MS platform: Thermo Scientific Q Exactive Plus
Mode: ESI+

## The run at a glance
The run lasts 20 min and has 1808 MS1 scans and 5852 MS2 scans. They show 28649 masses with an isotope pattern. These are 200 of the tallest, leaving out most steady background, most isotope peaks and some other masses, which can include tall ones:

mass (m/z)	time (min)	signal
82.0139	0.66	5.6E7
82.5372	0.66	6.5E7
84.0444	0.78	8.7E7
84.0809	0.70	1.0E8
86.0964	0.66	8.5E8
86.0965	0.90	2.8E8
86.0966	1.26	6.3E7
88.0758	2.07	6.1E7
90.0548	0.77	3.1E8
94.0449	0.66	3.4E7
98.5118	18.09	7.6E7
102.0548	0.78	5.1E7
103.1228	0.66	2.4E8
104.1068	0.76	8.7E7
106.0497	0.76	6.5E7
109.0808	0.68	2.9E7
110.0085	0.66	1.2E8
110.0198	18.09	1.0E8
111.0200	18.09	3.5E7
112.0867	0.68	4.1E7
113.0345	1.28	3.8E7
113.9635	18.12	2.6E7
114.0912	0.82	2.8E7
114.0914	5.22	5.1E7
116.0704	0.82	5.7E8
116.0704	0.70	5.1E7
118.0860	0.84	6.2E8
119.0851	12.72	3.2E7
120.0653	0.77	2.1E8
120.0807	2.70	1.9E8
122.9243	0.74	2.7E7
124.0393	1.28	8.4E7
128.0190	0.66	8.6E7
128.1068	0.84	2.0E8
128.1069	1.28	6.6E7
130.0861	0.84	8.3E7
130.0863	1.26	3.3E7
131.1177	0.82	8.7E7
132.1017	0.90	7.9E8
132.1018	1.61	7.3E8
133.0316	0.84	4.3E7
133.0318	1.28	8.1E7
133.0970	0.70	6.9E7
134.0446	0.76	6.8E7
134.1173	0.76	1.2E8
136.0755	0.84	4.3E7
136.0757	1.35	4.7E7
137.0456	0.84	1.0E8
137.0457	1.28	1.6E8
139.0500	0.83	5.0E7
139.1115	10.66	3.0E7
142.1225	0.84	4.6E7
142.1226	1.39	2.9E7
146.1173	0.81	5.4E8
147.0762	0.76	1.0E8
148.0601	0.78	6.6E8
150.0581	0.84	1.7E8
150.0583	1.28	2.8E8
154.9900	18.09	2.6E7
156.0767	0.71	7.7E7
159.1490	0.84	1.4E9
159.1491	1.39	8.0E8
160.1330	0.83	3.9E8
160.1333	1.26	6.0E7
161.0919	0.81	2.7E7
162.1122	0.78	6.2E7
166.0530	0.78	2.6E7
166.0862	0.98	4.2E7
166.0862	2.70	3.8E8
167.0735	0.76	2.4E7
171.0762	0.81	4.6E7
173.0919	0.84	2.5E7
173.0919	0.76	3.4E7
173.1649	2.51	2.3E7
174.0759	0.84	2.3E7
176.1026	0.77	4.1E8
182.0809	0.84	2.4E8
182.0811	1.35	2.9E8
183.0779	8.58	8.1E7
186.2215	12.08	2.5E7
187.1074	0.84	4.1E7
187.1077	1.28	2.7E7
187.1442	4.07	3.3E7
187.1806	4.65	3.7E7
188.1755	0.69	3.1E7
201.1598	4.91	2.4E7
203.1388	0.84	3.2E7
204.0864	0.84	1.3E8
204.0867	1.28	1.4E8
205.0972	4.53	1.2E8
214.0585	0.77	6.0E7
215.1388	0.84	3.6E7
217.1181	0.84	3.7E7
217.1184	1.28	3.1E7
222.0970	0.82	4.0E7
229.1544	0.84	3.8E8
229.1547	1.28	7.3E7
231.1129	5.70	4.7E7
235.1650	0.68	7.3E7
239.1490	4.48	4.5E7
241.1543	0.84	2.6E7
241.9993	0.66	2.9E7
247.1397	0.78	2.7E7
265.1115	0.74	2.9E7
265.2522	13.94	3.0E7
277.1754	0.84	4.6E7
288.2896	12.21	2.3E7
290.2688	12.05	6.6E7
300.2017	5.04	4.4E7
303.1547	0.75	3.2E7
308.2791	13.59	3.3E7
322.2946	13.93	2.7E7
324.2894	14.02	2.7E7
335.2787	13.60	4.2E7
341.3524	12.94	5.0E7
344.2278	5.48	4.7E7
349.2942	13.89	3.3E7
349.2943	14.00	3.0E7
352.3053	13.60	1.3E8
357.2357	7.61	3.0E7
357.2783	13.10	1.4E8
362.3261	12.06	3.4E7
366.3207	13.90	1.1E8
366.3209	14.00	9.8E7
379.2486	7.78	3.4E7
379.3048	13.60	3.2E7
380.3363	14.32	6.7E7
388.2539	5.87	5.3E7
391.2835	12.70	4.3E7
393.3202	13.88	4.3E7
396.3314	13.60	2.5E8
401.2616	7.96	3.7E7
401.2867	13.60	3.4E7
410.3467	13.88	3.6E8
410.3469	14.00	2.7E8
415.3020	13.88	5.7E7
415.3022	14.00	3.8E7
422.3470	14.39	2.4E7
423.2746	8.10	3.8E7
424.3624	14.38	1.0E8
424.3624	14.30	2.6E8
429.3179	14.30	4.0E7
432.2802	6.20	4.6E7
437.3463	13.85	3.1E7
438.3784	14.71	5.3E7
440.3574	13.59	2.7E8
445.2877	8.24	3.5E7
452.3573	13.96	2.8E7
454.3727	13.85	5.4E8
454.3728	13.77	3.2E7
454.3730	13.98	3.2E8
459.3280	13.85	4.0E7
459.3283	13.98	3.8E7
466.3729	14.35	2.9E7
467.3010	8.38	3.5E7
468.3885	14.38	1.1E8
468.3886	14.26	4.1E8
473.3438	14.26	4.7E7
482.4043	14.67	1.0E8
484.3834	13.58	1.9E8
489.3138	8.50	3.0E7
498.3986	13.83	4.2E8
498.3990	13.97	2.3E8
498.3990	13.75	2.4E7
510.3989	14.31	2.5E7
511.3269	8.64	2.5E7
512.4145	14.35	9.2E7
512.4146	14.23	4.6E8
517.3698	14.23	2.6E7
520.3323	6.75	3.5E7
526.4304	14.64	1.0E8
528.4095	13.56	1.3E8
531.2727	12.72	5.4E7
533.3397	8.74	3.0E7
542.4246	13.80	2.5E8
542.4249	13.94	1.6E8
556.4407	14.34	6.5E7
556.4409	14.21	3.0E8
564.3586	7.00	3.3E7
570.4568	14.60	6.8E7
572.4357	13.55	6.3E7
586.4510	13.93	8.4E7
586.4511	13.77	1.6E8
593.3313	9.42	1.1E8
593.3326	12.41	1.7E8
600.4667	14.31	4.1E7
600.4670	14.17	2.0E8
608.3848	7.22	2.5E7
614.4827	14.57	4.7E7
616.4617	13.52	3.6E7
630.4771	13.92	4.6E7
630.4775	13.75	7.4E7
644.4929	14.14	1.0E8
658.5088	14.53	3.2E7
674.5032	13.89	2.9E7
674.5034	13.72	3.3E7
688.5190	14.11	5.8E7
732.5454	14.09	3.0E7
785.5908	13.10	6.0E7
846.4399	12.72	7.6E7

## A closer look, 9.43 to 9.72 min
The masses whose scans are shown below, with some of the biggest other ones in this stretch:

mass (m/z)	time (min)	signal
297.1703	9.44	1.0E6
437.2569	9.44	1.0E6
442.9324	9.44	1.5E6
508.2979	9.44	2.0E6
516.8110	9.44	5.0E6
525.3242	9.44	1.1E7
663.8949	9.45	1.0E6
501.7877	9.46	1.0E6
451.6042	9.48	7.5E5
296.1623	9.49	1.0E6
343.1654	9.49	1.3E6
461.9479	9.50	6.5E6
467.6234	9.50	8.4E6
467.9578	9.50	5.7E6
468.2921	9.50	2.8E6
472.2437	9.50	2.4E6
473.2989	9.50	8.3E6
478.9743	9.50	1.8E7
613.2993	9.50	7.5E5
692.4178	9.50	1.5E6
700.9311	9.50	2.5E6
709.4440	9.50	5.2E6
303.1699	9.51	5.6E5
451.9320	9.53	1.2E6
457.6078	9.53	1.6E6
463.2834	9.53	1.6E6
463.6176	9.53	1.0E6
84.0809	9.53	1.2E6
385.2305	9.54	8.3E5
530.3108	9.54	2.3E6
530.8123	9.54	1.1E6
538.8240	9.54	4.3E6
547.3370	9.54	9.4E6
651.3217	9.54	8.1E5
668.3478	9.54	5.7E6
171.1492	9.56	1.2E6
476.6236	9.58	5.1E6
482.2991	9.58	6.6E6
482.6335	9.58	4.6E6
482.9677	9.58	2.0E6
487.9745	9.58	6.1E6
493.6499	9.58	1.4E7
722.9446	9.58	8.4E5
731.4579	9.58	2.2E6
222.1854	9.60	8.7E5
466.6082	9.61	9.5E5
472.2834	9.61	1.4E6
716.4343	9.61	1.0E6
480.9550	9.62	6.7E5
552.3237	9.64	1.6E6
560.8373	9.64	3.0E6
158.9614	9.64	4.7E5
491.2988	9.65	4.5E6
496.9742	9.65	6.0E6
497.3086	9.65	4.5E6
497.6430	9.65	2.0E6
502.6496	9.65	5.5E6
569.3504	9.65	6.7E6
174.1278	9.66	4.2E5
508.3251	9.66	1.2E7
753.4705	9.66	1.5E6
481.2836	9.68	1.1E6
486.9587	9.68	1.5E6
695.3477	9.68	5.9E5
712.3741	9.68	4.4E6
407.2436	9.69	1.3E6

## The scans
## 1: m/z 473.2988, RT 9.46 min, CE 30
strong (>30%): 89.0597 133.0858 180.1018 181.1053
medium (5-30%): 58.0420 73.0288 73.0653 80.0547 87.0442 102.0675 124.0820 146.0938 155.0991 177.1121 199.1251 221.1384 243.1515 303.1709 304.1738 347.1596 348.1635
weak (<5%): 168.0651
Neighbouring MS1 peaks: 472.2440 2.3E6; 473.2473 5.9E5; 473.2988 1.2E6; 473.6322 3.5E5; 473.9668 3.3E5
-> Likely multiply charged ion. Another ion of the same compound would help confirm this. The spectrum may be mixed.

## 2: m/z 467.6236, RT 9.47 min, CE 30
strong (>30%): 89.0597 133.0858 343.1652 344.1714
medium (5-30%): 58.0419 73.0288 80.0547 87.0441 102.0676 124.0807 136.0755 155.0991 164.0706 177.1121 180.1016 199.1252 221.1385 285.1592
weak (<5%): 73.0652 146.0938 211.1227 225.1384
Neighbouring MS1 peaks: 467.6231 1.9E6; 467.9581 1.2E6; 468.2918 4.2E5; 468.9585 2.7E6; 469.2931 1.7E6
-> Likely multiply charged ion. Another ion of the same compound would help confirm this. The spectrum may be mixed.

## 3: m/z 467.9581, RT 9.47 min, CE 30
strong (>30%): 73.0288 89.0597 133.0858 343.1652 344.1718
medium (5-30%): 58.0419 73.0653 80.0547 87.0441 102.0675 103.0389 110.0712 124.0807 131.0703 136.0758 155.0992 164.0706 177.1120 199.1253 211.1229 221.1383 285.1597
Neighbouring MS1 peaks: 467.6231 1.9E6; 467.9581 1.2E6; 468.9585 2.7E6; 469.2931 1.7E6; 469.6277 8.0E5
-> By mass alone: 136.0758 C8H10NO+, 133.0858 C6H13O3+, 131.0703 C6H11O3+, 110.0712 C5H8N3+, 103.0389 C4H7O3+, 89.0597 C4H9O2+, 87.0441 C4H7O2+, 73.0653 C4H9O+, 73.0288 C3H5O2+. Possible markers: 133.0858 (polyethylene glycol unit), 89.0597 (polyethylene glycol unit). The spectrum may be mixed.

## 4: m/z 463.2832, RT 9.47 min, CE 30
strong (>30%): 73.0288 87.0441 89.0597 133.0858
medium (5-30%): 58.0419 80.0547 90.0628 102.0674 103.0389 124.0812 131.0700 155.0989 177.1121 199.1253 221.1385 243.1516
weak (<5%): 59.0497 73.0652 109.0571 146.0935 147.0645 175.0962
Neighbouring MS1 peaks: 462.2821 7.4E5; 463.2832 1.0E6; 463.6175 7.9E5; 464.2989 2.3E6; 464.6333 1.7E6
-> By mass alone: 133.0858 C6H13O3+, 131.0700 C6H11O3+, 103.0389 C4H7O3+, 89.0597 C4H9O2+, 87.0441 C4H7O2+, 73.0288 C3H5O2+. Possible markers: 133.0858 (polyethylene glycol unit), 89.0597 (polyethylene glycol unit). Tentative formulas, best first: C23H44O7P+, score 0.12. The spectrum may be mixed.

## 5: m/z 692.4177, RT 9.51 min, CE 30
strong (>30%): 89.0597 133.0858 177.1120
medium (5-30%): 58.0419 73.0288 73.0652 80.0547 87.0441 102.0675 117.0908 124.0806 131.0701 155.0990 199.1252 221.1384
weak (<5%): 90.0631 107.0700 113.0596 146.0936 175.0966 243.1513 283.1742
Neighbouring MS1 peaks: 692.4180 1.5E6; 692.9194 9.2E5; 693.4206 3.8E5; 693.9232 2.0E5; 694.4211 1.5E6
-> By mass alone: 133.0858 C6H13O3+, 131.0701 C6H11O3+, 117.0908 C6H13O2+, 89.0597 C4H9O2+, 87.0441 C4H7O2+, 73.0652 C4H9O+, 73.0288 C3H5O2+. Possible markers: 133.0858 (polyethylene glycol unit), 89.0597 (polyethylene glycol unit).

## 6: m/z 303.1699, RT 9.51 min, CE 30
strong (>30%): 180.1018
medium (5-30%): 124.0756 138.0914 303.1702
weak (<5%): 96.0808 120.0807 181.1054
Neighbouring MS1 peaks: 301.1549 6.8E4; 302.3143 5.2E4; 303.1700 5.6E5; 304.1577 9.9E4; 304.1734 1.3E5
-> Best ion formula, uncertain: C17H23N2O3+.
Peak formulas, by exact mass:
- 303.1702 C17H23N2O3+ (precursor)
- 180.1018 C10H14NO2+ (C7H9NO lost)
- 138.0914 C8H12NO+ (C9H11NO2 lost)
- 124.0756 C7H10NO+ (C10H13NO2 lost)

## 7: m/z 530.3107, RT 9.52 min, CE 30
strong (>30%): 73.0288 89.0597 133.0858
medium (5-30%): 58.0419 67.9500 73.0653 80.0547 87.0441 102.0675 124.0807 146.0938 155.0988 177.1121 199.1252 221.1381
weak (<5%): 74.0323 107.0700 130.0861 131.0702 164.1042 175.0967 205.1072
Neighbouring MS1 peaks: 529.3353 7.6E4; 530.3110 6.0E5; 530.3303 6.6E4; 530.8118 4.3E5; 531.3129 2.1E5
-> Tentative formulas, best first: C30H44NO7+, score 0.59. If C30H44NO7+: assigned ions: 131.0702 C6H11O3+, 87.0441 C4H7O2+, 73.0653 C4H9O+, 73.0288 C3H5O2+.

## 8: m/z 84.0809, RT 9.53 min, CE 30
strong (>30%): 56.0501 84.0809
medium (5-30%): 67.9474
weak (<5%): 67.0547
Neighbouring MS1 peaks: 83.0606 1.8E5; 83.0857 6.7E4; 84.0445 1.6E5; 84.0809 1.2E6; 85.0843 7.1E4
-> The ion is C5H10N+.
Peak formulas, by exact mass:
- 84.0809 C5H10N+ (precursor)
- 67.0547 C5H7+ (NH3 lost)
- 56.0501 C3H6N+ (C2H4 lost)

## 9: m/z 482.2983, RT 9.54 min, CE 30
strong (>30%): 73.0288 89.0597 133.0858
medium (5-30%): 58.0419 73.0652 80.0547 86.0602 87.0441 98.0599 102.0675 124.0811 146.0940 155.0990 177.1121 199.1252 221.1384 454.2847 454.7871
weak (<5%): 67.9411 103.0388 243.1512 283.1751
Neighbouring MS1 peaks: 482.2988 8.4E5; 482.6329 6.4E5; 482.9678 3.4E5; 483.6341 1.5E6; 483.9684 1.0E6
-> Likely multiply charged ion. Another ion of the same compound would help confirm this. The spectrum may be mixed.

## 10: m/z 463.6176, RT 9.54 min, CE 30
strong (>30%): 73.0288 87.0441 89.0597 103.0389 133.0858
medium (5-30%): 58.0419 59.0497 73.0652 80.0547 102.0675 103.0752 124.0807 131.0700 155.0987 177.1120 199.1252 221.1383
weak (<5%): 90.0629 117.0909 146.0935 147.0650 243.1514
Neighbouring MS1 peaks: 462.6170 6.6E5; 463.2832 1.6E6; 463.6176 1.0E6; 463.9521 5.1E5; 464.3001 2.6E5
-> By mass alone: 133.0858 C6H13O3+, 131.0700 C6H11O3+, 103.0752 C5H11O2+, 103.0389 C4H7O3+, 89.0597 C4H9O2+, 87.0441 C4H7O2+, 73.0652 C4H9O+, 73.0288 C3H5O2+, 59.0497 C3H7O+. Possible markers: 133.0858 (polyethylene glycol unit), 89.0597 (polyethylene glycol unit). The spectrum may be mixed.

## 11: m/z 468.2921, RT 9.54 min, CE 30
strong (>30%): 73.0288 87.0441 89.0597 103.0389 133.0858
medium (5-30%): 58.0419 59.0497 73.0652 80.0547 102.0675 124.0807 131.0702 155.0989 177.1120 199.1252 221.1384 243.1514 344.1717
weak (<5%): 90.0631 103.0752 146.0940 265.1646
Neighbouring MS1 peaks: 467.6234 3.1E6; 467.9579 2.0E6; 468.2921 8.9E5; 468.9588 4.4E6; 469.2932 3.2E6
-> By mass alone: 133.0858 C6H13O3+, 131.0702 C6H11O3+, 103.0389 C4H7O3+, 89.0597 C4H9O2+, 87.0441 C4H7O2+, 73.0652 C4H9O+, 73.0288 C3H5O2+, 59.0497 C3H7O+. Possible markers: 133.0858 (polyethylene glycol unit), 89.0597 (polyethylene glycol unit). The spectrum may be mixed.

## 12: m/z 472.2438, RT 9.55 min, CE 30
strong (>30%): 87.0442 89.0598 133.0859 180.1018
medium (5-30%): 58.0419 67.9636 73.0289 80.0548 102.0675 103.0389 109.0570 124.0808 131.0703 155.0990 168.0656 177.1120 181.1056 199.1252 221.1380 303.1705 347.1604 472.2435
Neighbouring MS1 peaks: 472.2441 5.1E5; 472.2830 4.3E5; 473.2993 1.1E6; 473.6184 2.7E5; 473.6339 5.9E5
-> Best ion formula, uncertain: C23H39NO7P+. The call may need more than this one scan. The spectrum may be mixed.
Peak formulas, by exact mass:
- 472.2435 C23H39NO7P+ (precursor)
- 347.1604 C16H28O6P+ (C7H11NO lost)
- 180.1018 C10H14NO2+
- 177.1120 C8H17O4+
- 168.0656 C8H10NO3+
- 133.0859 C6H13O3+
- 131.0703 C6H11O3+
- 103.0389 C4H7O3+
- 89.0598 C4H9O2+
- 87.0442 C4H7O2+
- 73.0289 C3H5O2+

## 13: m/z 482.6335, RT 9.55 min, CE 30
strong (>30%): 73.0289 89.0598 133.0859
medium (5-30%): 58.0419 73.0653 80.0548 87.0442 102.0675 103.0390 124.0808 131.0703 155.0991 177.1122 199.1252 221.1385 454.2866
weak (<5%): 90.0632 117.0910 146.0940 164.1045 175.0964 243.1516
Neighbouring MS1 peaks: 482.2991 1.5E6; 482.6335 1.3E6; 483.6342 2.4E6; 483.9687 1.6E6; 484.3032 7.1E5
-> By mass alone: 133.0859 C6H13O3+, 131.0703 C6H11O3+, 103.0390 C4H7O3+, 89.0598 C4H9O2+, 87.0442 C4H7O2+, 73.0653 C4H9O+, 73.0289 C3H5O2+. Possible markers: 133.0859 (polyethylene glycol unit), 89.0598 (polyethylene glycol unit). The spectrum may be mixed.

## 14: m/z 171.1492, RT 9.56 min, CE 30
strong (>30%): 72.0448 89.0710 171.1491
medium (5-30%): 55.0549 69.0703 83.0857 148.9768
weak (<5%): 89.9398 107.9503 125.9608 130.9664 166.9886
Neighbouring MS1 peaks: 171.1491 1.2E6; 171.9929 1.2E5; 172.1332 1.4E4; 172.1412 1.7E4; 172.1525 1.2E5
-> C9H19N2O+; most likely C9H18N2O as [M+H]+. No structure assigned.
Peak formulas, by exact mass:
- 171.1491 C9H19N2O+ (precursor)
- 89.0710 C3H9N2O+ (C6H10 lost)
- 83.0857 C6H11+ (C3H8N2O lost)
- 72.0448 C3H6NO+ (C6H13N lost)
- 69.0703 C5H9+ (C4H10N2O lost)
- 55.0549 C4H7+ (C5H12N2O lost)
Candidates for C9H18N2O [M+H]+, with the chance of each:
- 3-Cyclohexyl-1,1-dimethylurea, CN(C)C(=O)NC1CCCCC1: 28%
- not listed: 72%

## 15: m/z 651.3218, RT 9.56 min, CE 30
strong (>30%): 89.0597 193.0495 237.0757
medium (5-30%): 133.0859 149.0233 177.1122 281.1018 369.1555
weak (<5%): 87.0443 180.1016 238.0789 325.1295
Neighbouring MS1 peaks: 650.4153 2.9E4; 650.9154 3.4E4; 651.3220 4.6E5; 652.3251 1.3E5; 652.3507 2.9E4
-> C30H51O15+; most likely C30H50O15 as [M+H]+. No structure assigned. Class: Benzene and substituted derivatives.
Peak formulas, by exact mass:
- 369.1555 C18H25O8+
- 281.1018 C14H17O6+
- 237.0757 C12H13O5+
- 193.0495 C10H9O4+
- 177.1122 C8H17O4+
- 149.0233 C8H5O3+
- 133.0859 C6H13O3+
- 89.0597 C4H9O2+
- 87.0443 C4H7O2+

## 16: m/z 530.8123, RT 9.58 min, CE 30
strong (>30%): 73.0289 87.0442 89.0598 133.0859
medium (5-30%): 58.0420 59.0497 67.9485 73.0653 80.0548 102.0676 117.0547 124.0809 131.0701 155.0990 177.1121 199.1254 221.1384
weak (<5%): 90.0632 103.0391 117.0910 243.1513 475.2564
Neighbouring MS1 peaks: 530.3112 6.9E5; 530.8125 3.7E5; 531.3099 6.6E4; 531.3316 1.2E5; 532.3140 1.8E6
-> By mass alone: 133.0859 C6H13O3+, 131.0701 C6H11O3+, 117.0547 C5H9O3+, 89.0598 C4H9O2+, 87.0442 C4H7O2+, 73.0653 C4H9O+, 73.0289 C3H5O2+, 59.0497 C3H7O+. Possible markers: 133.0859 (polyethylene glycol unit), 89.0598 (polyethylene glycol unit). The spectrum may be mixed.

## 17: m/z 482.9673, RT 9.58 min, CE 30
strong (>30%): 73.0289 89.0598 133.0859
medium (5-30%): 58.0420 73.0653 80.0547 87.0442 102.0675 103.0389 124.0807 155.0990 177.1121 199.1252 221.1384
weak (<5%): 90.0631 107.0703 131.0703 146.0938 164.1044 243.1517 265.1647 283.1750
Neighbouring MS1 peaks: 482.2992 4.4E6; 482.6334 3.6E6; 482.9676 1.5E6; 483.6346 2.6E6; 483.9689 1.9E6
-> By mass alone: 133.0859 C6H13O3+, 103.0389 C4H7O3+, 89.0598 C4H9O2+, 87.0442 C4H7O2+, 73.0653 C4H9O+, 73.0289 C3H5O2+. Possible markers: 133.0859 (polyethylene glycol unit), 89.0598 (polyethylene glycol unit). The spectrum may be mixed.

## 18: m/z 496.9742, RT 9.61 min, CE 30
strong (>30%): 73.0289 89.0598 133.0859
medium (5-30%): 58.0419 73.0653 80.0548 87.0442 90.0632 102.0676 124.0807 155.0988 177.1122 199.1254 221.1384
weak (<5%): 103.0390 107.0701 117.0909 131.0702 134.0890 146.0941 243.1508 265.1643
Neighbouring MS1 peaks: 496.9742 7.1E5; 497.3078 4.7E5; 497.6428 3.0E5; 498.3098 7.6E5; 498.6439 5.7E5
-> Likely multiply charged ion. Another ion of the same compound would help confirm this. The spectrum may be mixed.

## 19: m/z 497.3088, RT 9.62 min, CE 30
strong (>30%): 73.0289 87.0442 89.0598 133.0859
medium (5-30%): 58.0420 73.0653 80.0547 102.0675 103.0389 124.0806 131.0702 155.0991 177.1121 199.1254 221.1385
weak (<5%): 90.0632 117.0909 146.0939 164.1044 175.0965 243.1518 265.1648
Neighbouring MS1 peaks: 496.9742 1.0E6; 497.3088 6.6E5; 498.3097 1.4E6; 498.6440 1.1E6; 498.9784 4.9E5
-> By mass alone: 133.0859 C6H13O3+, 131.0702 C6H11O3+, 103.0389 C4H7O3+, 89.0598 C4H9O2+, 87.0442 C4H7O2+, 73.0653 C4H9O+, 73.0289 C3H5O2+. Possible markers: 133.0859 (polyethylene glycol unit), 89.0598 (polyethylene glycol unit). The spectrum may be mixed.

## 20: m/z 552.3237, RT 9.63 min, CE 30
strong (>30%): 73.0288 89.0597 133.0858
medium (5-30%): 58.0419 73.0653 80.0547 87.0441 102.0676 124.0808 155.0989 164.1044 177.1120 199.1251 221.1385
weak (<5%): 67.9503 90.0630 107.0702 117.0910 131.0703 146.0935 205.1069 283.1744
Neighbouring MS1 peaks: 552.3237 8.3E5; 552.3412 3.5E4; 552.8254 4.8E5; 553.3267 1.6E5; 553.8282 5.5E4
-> By mass alone: 133.0858 C6H13O3+, 89.0597 C4H9O2+, 87.0441 C4H7O2+, 73.0653 C4H9O+, 73.0288 C3H5O2+. Possible markers: 133.0858 (polyethylene glycol unit), 89.0597 (polyethylene glycol unit).

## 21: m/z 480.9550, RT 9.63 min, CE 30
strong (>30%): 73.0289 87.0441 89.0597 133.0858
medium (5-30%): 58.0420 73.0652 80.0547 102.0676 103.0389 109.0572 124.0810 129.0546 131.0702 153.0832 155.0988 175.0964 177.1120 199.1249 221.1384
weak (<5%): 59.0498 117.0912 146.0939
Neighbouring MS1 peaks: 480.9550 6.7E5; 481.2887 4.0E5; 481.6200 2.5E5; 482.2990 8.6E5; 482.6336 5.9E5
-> By mass alone: 133.0858 C6H13O3+, 131.0702 C6H11O3+, 129.0546 C6H9O3+, 103.0389 C4H7O3+, 89.0597 C4H9O2+, 87.0441 C4H7O2+, 73.0652 C4H9O+, 73.0289 C3H5O2+. Possible markers: 133.0858 (polyethylene glycol unit), 89.0597 (polyethylene glycol unit). The spectrum may be mixed.

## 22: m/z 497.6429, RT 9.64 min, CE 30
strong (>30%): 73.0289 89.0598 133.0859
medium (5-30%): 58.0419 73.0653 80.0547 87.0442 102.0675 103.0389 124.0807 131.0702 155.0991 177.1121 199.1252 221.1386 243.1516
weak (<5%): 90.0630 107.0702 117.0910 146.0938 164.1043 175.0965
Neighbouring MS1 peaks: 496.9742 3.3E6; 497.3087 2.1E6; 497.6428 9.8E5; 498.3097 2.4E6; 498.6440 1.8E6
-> By mass alone: 133.0859 C6H13O3+, 131.0702 C6H11O3+, 103.0389 C4H7O3+, 89.0598 C4H9O2+, 87.0442 C4H7O2+, 73.0653 C4H9O+, 73.0289 C3H5O2+. Possible markers: 133.0859 (polyethylene glycol unit), 89.0598 (polyethylene glycol unit). The spectrum may be mixed.

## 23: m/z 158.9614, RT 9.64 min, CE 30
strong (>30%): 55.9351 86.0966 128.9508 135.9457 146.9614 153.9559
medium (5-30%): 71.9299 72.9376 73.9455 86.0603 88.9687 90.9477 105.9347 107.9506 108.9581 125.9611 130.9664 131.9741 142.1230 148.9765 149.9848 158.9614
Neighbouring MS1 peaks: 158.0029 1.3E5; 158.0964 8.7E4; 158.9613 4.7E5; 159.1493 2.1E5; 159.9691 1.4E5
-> Likely salt cluster ion.

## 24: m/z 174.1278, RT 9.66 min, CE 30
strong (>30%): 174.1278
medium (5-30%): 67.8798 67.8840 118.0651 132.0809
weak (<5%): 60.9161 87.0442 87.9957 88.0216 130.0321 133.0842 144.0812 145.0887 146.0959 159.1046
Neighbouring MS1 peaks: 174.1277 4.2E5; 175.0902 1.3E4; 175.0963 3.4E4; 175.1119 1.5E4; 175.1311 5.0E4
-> Likely 2,2,4-Trimethyl-1,2-dihydroquinoline, CC1=CC(C)(C)Nc2ccccc21 (C12H15N, [M+H]+). Class: Quinolines and derivatives. A better scan would help confirm this.
Peak formulas, by exact mass:
- 174.1278 C12H16N+ (precursor)
- 159.1046 C11H13N+•
- 146.0959 C10H12N+ (C2H4 lost)
- 145.0887 C10H11N+•
- 144.0812 C10H10N+ (C2H6 lost)
- 132.0809 C9H10N+ (C3H6 lost)
- 118.0651 C8H8N+ (C4H8 lost)
Candidates for C12H15N [M+H]+, with the chance of each:
- 2,2,4-Trimethyl-1,2-dihydroquinoline, CC1=CC(C)(C)Nc2ccccc21: 82%
- not listed: 18%

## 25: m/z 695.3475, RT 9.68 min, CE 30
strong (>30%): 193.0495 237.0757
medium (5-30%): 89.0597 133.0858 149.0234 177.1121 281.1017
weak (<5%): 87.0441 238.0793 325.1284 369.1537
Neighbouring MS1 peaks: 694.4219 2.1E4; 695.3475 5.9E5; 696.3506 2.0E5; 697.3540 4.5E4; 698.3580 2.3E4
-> C32H55O16+; most likely C32H54O16 as [M+H]+. No structure assigned. Class: Benzene and substituted derivatives.
Peak formulas, by exact mass:
- 369.1537 C18H25O8+
- 325.1284 C16H21O7+
- 281.1017 C14H17O6+
- 237.0757 C12H13O5+
- 193.0495 C10H9O4+
- 177.1121 C8H17O4+
- 149.0234 C8H5O3+
- 133.0858 C6H13O3+
- 89.0597 C4H9O2+
Candidates for C32H54O16 [M+H]+, with the chance of each:
- O=C(OCCOCCOCCOCCOCCOCCO)c1ccc(C(=O)OCCOCCOCCOCCOCCOCCO)cc1 (in silico): 6%
- O=C(OCCOCCOCCOCCOCCOCCO)c1ccccc1C(=O)OCCOCCOCCOCCOCCOCCO (in silico): 4%
- not listed: 90%

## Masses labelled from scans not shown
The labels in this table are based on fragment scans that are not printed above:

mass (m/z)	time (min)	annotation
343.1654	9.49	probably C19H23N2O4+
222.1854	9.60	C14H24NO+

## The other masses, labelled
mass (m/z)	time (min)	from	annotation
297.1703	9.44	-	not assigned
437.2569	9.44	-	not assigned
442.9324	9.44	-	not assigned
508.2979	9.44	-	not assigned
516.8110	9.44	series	probably an ethoxylated polymer, one of a series 44.026 Da apart in neutral mass
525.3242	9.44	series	probably an ethoxylated polymer, one of a series 44.026 Da apart in neutral mass
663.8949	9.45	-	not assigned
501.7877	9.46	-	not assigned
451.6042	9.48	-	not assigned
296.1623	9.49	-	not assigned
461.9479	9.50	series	probably an ethoxylated polymer, one of a series 44.026 Da apart in neutral mass
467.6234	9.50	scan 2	probably a multiply charged ion, in a PEG-type series, so probably a contaminant
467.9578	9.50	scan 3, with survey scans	probably an isotope peak of 467.6234
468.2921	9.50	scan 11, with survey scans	probably an isotope peak of 467.6234
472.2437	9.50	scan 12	tentatively C23H39NO7P+ (the spectrum may be mixed)
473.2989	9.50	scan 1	probably a multiply charged ion, in a PEG-type series, so probably a contaminant
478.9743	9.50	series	probably an ethoxylated polymer, one of a series 44.026 Da apart in neutral mass
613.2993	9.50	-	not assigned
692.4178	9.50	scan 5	not assigned
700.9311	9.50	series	probably an ethoxylated polymer, one of a series 44.026 Da apart in neutral mass
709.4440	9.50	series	probably an ethoxylated polymer, one of a series 44.026 Da apart in neutral mass
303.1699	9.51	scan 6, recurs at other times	tentatively C17H23N2O3+ (perhaps background, or a peak's tail)
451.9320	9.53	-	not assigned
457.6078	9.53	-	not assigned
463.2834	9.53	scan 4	not assigned
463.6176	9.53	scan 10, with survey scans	probably an isotope peak of 463.2834
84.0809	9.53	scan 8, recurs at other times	C5H10N+ (perhaps background, or a peak's tail)
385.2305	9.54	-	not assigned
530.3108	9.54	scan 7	not assigned
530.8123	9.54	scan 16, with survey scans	probably an isotope peak of 530.3108
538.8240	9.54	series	probably an ethoxylated polymer, one of a series 44.026 Da apart in neutral mass
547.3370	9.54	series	probably an ethoxylated polymer, one of a series 44.026 Da apart in neutral mass
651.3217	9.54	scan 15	probably C30H50O15 [M+H]+
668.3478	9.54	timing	probably [M+NH4]+ of the molecule that gives 651.3217 (C30H50O15)
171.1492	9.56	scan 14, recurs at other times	probably C9H18N2O [M+H]+ (perhaps background, or a peak's tail)
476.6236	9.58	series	probably an ethoxylated polymer, one of a series 44.026 Da apart in neutral mass
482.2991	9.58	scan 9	probably a multiply charged ion, in a PEG-type series, so probably a contaminant
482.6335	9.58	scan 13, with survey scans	probably an isotope peak of 482.2991
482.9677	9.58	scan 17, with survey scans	probably an isotope peak of 482.2991
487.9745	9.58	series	probably an ethoxylated polymer, one of a series 44.026 Da apart in neutral mass
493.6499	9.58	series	probably an ethoxylated polymer, one of a series 44.026 Da apart in neutral mass
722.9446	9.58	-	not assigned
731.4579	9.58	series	probably an ethoxylated polymer, one of a series 44.026 Da apart in neutral mass
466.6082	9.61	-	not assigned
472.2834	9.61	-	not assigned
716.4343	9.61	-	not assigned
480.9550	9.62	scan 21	not assigned
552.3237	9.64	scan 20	not assigned
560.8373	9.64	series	probably an ethoxylated polymer, one of a series 44.026 Da apart in neutral mass
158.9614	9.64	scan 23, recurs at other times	probably a salt cluster ion (perhaps background, or a peak's tail)
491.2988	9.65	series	probably an ethoxylated polymer, one of a series 44.026 Da apart in neutral mass
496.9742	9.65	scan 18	probably a multiply charged ion, in a PEG-type series, so probably a contaminant
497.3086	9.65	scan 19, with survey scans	probably an isotope peak of 496.9742
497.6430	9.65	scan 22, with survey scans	probably an isotope peak of 496.9742
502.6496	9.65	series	probably an ethoxylated polymer, one of a series 44.026 Da apart in neutral mass
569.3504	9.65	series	probably an ethoxylated polymer, one of a series 44.026 Da apart in neutral mass
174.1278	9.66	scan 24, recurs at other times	likely 2,2,4-Trimethyl-1,2-dihydroquinoline, C12H15N [M+H]+, usually a lab contaminant (perhaps background, or a peak's tail)
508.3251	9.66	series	probably an ethoxylated polymer, one of a series 44.026 Da apart in neutral mass
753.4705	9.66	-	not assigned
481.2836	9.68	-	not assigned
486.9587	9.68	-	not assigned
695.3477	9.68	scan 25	probably C32H54O16 [M+H]+
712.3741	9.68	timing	probably [M+NH4]+ of the molecule that gives 695.3477 (C32H54O16)
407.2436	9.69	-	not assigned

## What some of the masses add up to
- At 9.54 min, 2 masses probably come from one molecule, C30H50O15: 651.3217 [M+H]+ and 668.3478 [M+NH4]+.
- At 9.68 min, 2 masses probably come from one molecule, C32H54O16: 695.3477 [M+H]+ and 712.3741 [M+NH4]+.